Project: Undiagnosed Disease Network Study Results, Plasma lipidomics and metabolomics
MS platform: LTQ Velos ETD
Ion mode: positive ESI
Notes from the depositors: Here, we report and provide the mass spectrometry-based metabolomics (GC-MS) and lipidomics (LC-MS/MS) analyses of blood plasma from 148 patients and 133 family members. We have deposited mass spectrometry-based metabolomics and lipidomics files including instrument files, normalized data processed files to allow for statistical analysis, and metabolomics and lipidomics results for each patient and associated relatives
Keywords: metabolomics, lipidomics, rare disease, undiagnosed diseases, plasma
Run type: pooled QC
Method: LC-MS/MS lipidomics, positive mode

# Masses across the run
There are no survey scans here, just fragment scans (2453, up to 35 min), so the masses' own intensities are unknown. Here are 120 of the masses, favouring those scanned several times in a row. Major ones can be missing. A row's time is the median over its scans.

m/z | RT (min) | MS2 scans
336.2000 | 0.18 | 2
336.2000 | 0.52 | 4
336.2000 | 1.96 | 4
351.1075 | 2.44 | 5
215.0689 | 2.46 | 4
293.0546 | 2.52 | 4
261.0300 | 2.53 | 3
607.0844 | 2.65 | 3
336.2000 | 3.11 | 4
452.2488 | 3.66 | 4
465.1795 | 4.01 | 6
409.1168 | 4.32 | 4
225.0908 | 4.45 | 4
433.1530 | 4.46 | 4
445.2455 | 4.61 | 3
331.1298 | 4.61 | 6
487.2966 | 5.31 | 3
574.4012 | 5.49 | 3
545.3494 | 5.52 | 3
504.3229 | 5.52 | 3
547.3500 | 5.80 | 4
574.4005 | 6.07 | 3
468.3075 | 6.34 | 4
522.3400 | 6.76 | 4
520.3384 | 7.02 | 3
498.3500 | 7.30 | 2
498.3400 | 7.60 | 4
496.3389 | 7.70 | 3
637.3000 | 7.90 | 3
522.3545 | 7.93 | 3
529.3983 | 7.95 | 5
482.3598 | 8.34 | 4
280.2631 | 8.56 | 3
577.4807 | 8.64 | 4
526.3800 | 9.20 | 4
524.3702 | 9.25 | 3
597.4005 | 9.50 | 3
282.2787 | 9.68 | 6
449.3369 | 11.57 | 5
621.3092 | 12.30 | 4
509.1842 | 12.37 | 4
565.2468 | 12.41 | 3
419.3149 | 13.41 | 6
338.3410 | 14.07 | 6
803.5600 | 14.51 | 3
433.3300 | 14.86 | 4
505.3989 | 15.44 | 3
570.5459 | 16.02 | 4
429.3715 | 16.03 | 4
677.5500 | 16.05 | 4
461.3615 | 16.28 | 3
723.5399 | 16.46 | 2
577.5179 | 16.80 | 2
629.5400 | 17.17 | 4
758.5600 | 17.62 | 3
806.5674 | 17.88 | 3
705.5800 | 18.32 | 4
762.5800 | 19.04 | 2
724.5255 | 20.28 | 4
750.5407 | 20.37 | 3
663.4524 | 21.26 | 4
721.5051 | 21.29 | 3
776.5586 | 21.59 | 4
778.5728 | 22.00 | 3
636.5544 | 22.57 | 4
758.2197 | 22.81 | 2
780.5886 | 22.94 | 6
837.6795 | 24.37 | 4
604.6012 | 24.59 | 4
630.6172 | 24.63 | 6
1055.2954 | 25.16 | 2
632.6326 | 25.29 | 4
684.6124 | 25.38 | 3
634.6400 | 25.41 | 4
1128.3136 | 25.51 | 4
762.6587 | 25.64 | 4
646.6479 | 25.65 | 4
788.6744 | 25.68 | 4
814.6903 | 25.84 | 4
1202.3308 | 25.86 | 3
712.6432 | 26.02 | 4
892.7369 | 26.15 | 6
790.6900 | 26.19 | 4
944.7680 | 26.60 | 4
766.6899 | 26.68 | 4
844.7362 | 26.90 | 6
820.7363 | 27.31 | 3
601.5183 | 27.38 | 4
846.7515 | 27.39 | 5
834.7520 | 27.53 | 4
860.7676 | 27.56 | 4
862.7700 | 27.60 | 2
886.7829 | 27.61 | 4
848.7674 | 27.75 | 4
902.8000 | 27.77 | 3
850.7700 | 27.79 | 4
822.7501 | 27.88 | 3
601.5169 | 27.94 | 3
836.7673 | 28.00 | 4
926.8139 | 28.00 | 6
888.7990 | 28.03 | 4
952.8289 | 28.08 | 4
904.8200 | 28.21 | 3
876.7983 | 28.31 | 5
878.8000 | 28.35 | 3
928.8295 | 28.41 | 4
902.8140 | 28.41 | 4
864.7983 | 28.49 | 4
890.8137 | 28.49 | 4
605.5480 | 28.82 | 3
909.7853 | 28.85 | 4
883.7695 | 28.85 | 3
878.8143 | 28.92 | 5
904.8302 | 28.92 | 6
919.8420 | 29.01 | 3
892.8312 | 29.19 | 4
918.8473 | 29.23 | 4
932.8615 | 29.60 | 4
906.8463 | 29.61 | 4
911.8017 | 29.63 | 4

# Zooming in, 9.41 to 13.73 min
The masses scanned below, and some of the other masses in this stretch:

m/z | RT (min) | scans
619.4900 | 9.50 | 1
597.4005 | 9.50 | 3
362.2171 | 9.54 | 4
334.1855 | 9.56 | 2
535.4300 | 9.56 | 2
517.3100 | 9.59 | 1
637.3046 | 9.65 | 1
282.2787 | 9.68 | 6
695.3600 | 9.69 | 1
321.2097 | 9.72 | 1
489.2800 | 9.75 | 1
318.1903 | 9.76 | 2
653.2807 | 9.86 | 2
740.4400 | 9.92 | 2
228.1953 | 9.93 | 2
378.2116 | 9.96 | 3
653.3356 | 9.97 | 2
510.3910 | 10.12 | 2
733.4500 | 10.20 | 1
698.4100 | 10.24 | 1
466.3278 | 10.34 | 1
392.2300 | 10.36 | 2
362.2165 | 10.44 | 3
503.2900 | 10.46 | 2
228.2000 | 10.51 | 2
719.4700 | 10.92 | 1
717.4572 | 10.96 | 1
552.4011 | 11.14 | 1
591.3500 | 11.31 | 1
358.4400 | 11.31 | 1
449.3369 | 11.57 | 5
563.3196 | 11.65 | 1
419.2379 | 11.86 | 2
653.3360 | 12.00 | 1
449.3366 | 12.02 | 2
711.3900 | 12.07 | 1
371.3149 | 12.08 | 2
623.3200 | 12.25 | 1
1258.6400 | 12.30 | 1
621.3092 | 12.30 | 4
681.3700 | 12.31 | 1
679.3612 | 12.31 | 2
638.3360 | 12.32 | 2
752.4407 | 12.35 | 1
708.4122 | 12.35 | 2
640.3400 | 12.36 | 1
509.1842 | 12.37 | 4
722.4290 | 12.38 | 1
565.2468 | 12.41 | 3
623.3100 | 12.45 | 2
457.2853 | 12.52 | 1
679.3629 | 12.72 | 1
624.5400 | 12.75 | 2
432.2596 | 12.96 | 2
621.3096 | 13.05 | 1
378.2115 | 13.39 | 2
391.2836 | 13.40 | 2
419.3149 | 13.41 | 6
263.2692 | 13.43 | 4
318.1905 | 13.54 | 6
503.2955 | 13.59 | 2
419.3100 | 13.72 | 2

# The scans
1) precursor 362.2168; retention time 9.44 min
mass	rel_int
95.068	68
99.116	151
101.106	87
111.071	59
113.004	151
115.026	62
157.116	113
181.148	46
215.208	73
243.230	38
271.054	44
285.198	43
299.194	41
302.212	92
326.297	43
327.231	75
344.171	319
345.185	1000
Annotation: Composition C17H32NO7+; not identified further. A better scan would help confirm this.

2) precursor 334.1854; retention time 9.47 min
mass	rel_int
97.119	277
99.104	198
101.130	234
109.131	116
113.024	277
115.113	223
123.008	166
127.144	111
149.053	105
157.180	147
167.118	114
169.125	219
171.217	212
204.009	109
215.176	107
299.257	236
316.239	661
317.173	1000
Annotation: Small ions: 167.118 C9H15N2O+.

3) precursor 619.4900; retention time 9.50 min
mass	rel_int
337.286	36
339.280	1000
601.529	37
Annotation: Ion formula probably C36H68NaO6+. A better scan would help confirm this.

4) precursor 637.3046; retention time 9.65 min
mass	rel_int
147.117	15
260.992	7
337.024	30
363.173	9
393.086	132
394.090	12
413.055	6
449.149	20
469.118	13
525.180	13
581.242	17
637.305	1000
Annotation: Neutral losses: C4H8 to 581.242. Small ions: 147.117 C11H15+.

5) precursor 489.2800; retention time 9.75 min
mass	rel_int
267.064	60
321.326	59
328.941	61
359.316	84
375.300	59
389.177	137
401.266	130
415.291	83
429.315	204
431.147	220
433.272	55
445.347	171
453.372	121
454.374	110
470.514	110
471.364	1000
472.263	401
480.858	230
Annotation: Ion formula probably C26H42NaO7+. A better scan would help confirm this.

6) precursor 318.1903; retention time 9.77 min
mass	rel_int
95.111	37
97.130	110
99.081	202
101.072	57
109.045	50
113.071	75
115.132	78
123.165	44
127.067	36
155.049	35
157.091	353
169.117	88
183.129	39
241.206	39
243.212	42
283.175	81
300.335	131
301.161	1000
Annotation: Ion formula probably C15H28NO6+. A better scan would help confirm this.

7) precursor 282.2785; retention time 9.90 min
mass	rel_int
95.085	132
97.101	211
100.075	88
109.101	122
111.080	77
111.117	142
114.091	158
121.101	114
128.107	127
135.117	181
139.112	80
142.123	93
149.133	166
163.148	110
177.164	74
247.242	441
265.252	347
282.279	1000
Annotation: Tentatively the lipid FA 18:1 amide (C18H35NO, [M+H]+). Confidence 0.50.
Annotated peaks:
  282.279 = precursor
  265.252 = C18H33O+ (loss of NH3)
  247.242 = C18H31+ (loss of H2O + NH3)
  149.133 = C11H17+
  142.123 = C8H16NO+ (loss of C10H20)
  139.112 = C9H15O+ (loss of C9H21N)
  135.117 = C10H15+
  128.107 = C7H14NO+ (loss of C11H22)
  121.101 = C9H13+
  114.091 = C6H12NO+ (loss of C12H24)
  111.117 = C8H15+ (loss of C10H21NO)
  111.080 = C7H11O+ (loss of C11H25N)
  109.101 = C8H13+ (loss of C10H23NO)
  100.075 = C5H10NO+ (loss of C13H26)
  97.101 = C7H13+ (loss of C11H23NO)
  95.085 = C7H11+ (loss of C11H25NO)

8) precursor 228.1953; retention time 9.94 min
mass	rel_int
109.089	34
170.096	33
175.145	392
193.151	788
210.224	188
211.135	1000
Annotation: Ion formula probably C13H26NO2+. Some main peaks are unassigned, so the spectrum may be mixed.

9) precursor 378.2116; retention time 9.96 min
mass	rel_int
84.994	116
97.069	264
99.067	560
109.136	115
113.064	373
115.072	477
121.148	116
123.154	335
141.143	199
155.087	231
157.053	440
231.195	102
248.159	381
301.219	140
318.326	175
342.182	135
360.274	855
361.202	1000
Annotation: Ion formula probably C17H32NO8+. A better scan would help confirm this.

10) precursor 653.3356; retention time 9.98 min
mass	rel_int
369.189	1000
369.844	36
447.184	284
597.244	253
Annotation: Ranked ion formulas (unconfirmed): C30H53O15+ 0.52. If right, neutral C30H52O15, [M+H]+. Assuming C30H53O15+: assigned product ions: 447.184 C20H31O11+, 369.189 C19H29O7+.

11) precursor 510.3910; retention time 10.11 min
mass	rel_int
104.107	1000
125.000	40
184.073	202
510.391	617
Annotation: Likely the lipid LPC O-18:0 (C26H56NO6P, [M+H]+). Confidence 0.75.
Annotated peaks:
  510.391 = precursor
  184.073 = C5H15NO4P+
  104.107 = C5H14NO+

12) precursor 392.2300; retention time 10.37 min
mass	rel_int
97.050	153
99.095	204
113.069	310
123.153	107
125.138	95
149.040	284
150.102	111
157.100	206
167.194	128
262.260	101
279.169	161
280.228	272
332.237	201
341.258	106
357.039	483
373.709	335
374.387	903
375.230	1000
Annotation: Small ions: 157.100 C12H13+, 97.050 C3H5N4+.

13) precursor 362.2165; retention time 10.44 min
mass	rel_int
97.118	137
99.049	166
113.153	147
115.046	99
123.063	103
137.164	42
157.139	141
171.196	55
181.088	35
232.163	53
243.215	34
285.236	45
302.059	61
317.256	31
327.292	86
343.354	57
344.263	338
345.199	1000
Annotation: Composition C17H32NO7+; not identified further. A better scan would help confirm this.

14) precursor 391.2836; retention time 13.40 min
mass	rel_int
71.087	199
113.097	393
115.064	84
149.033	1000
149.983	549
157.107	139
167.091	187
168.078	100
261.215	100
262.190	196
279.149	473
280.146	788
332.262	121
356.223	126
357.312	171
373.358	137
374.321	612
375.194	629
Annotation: Ion formula probably C24H39O4+. Some main peaks are unassigned, so the spectrum may be mixed.

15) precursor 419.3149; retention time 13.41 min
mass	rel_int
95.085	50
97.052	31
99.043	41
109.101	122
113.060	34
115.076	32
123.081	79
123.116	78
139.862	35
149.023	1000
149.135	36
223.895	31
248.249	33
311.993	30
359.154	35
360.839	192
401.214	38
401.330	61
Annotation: Ion C26H43O4+, likely [M+H]+ of C26H42O4; structure open. A better scan would help confirm this. Confidence 0.87.
Annotated peaks:
  149.023 = C8H5O3+
  123.116 = C9H15+
  123.081 = C8H11O+
  109.101 = C8H13+
  99.043 = C5H7O2+
  95.085 = C7H11+
Ranked candidates for C26H42O4 [M+H]+:
  0.09 2-(16-methylheptadecoxycarbonyl)benzoic acid, CC(C)CCCCCCCCCCCCCCCOC(=O)c1ccccc1C(=O)O
  0.06 Diisononyl phthalate, CC(C)CCCCCCOC(=O)c1ccccc1C(=O)OCCCCCCC(C)C
  0.06 2-octadecoxycarbonylbenzoic acid, CCCCCCCCCCCCCCCCCCOC(=O)c1ccccc1C(=O)O
  0.04 2-(2,15-dimethylhexadecan-8-yloxycarbonyl)benzoic acid, CC(C)CCCCCCC(CCCCCC(C)C)OC(=O)c1ccccc1C(=O)O
  0.03 2-(2,15-dimethylhexadecan-4-yloxycarbonyl)benzoic acid, CC(C)CCCCCCCCCCC(CC(C)C)OC(=O)c1ccccc1C(=O)O
  0.72 none of these

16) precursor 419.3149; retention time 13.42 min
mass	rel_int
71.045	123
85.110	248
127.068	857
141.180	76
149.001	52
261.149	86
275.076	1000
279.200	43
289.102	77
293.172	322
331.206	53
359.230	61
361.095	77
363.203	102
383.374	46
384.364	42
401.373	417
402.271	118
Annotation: Composition C26H43O4+; not identified further. A better scan would help confirm this. Some main peaks are unassigned, so the spectrum may be mixed.

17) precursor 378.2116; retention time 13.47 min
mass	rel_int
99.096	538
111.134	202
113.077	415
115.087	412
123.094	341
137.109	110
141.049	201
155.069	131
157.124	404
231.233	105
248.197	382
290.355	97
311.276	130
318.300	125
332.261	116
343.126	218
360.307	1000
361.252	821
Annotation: Ion formula probably C17H32NO8+. A better scan would help confirm this.

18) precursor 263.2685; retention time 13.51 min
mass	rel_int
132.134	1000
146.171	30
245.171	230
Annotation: Ion formula probably C14H35N2O2+. A better scan would help confirm this. Some main peaks are unassigned, so the spectrum may be mixed.

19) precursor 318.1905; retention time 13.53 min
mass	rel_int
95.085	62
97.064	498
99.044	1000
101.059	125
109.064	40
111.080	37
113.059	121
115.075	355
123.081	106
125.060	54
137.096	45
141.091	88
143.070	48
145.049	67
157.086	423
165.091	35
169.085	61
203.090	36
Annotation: Ion C15H28NO6+, likely [M+NH4]+ of C15H24O6; structure open. Confidence 0.88.
Annotated peaks:
  169.085 = C9H13O3+ (loss of C6H15NO3)
  157.086 = C8H13O3+ (loss of C7H15NO3)
  145.049 = C6H9O4+ (loss of C9H19NO2)
  143.070 = C7H11O3+ (loss of C8H17NO3)
  141.091 = C8H13O2+ (loss of C7H15NO4)
  137.096 = C9H13O+ (loss of C6H15NO5)
  125.060 = C7H9O2+ (loss of C8H19NO4)
  123.081 = C8H11O+ (loss of C7H17NO5)
  115.075 = C6H11O2+
  113.059 = C6H9O2+
  109.064 = C7H9O+
  101.059 = C5H9O2+
  99.044 = C5H7O2+
  97.064 = C6H9O+
  95.085 = C7H11+
Ranked candidates for C15H24O6 [M+NH4]+:
  0.11 CC=COC1C(C2COC(C)(C)O2)OC2OC(C)(C)OC21
  0.89 none of these

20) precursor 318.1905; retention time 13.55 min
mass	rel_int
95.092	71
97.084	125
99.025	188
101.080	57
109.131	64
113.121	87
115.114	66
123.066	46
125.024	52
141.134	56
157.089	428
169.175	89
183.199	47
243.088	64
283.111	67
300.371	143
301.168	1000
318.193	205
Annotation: Composition C15H28NO6+; not identified further. A better scan would help confirm this.

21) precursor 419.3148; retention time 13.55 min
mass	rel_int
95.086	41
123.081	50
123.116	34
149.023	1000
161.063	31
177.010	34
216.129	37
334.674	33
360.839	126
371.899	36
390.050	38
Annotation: Ion C26H43O4+, likely [M+H]+ of C26H42O4; structure open. A better scan would help confirm this. Confidence 0.87.
Annotated peaks:
  149.023 = C8H5O3+
  123.081 = C8H11O+
  95.086 = C7H11+
Ranked candidates for C26H42O4 [M+H]+:
  0.10 CCCC(C)C1CCC2C3C(OC=O)CC4CC(OC=O)CCC4(C)C3CCC12C
  0.06 CC(=O)OC1CCC2(C)C(CCC3C2CCC2(C)C(C(C)CCC(=O)O)CCC32)C1
  0.03 bis(2-methyloctan-2-yl) benzene-1,2-dicarboxylate, CCCCCCC(C)(C)OC(=O)c1ccccc1C(=O)OC(C)(C)CCCCCC
  0.03 Diisononyl phthalate, CC(C)CCCCCCOC(=O)c1ccccc1C(=O)OCCCCCCC(C)C
  0.03 COC(=O)CCC(C)C1CCC2C3CCC4CC(OC=O)CCC4(C)C3CCC12C (in silico)
  0.75 none of these

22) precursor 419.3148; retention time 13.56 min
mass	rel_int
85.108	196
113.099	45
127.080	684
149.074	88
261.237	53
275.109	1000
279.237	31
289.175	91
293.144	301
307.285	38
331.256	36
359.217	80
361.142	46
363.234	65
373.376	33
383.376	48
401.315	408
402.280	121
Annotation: Composition C26H43O4+; not identified further. A better scan would help confirm this. Some main peaks are unassigned, so the spectrum may be mixed.

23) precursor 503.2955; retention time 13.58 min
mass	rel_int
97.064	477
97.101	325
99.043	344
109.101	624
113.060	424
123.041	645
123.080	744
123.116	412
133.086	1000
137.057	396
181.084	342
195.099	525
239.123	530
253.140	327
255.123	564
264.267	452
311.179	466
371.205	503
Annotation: Small ions: 123.116 C9H15+, 113.060 C6H9O2+, 109.101 C8H13+, 97.101 C7H13+.

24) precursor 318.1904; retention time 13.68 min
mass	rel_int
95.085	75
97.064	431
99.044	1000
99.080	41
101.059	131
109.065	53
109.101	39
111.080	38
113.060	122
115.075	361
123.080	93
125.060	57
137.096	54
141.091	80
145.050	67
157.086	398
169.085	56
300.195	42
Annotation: Ion C15H28NO6+, likely [M+NH4]+ of C15H24O6; structure open. Confidence 0.87.
Annotated peaks:
  169.085 = C9H13O3+ (loss of C6H15NO3)
  157.086 = C8H13O3+ (loss of C7H15NO3)
  145.050 = C6H9O4+ (loss of C9H19NO2)
  141.091 = C8H13O2+ (loss of C7H15NO4)
  137.096 = C9H13O+ (loss of C6H15NO5)
  125.060 = C7H9O2+ (loss of C8H19NO4)
  123.080 = C8H11O+ (loss of C7H17NO5)
  115.075 = C6H11O2+
  113.060 = C6H9O2+
  109.065 = C7H9O+
  101.059 = C5H9O2+
  99.080 = C6H11O+
  99.044 = C5H7O2+
  97.064 = C6H9O+
  95.085 = C7H11+
Ranked candidates for C15H24O6 [M+NH4]+:
  0.11 CC=COC1C(C2COC(C)(C)O2)OC2OC(C)(C)OC21
  0.89 none of these

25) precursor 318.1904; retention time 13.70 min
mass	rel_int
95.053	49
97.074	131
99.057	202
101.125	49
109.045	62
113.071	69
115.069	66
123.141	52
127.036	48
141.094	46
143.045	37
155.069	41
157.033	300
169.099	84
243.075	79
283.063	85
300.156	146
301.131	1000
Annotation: Composition C15H28NO6+; not identified further. A better scan would help confirm this. Some main peaks are unassigned, so the spectrum may be mixed.

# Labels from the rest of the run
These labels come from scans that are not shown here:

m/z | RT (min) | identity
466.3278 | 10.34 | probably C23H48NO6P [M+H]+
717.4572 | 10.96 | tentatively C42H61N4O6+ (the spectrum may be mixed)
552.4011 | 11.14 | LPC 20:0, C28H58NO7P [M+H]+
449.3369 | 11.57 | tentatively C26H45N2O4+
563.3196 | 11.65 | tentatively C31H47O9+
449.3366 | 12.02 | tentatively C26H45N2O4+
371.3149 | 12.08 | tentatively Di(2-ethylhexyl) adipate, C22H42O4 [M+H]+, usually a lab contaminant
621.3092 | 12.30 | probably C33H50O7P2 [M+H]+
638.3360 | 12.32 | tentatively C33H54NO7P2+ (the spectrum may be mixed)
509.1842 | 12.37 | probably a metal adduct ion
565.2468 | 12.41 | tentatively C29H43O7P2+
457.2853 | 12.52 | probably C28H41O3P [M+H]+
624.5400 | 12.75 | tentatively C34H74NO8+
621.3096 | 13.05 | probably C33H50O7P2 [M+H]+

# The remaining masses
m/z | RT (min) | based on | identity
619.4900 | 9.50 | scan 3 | tentatively C36H68NaO6+
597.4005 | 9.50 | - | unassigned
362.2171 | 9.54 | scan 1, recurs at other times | probably C17H32NO7+ (perhaps background, or a peak's tail)
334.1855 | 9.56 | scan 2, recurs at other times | unassigned (perhaps background, or a peak's tail)
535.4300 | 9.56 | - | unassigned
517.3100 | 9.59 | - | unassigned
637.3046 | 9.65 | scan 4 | unassigned
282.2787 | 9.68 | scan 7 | tentatively FA 18:1 amide, C18H35NO [M+H]+, usually a lab contaminant
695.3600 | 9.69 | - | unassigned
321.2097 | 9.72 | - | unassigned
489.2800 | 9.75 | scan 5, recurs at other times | tentatively C26H42NaO7+ (perhaps background, or a peak's tail)
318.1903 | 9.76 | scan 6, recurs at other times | tentatively C15H28NO6+ (perhaps background, or a peak's tail)
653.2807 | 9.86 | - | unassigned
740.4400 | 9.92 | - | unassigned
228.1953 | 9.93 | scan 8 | tentatively C13H26NO2+ (the spectrum may be mixed)
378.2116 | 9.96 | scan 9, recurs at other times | tentatively C17H32NO8+ (perhaps background, or a peak's tail)
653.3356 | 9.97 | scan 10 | unassigned
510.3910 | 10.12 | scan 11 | likely LPC O-18:0, C26H56NO6P [M+H]+
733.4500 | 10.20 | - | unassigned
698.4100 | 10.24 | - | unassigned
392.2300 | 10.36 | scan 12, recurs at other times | unassigned (perhaps background, or a peak's tail)
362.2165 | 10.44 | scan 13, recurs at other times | probably C17H32NO7+ (perhaps background, or a peak's tail)
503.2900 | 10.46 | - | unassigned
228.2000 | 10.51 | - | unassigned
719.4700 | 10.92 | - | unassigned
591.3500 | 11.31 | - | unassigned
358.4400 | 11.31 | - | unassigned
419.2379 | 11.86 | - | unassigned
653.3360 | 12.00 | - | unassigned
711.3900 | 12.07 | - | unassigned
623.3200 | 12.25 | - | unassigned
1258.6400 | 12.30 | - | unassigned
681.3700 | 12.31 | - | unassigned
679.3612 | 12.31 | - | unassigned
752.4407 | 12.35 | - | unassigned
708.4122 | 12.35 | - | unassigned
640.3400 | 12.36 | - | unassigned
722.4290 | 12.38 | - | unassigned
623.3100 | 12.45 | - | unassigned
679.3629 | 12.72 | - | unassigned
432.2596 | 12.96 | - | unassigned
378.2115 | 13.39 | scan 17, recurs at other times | tentatively C17H32NO8+ (perhaps background, or a peak's tail)
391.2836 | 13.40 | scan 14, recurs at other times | tentatively C24H39O4+ (the spectrum may be mixed) (perhaps background, or a peak's tail)
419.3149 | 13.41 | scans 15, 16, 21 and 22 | probably C26H42O4 [M+H]+
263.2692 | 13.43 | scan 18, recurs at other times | tentatively C14H35N2O2+ (the spectrum may be mixed) (perhaps background, or a peak's tail)
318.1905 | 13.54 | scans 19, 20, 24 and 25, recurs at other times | probably C15H24O6 [M+NH4]+ (perhaps background, or a peak's tail)
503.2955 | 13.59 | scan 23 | unassigned
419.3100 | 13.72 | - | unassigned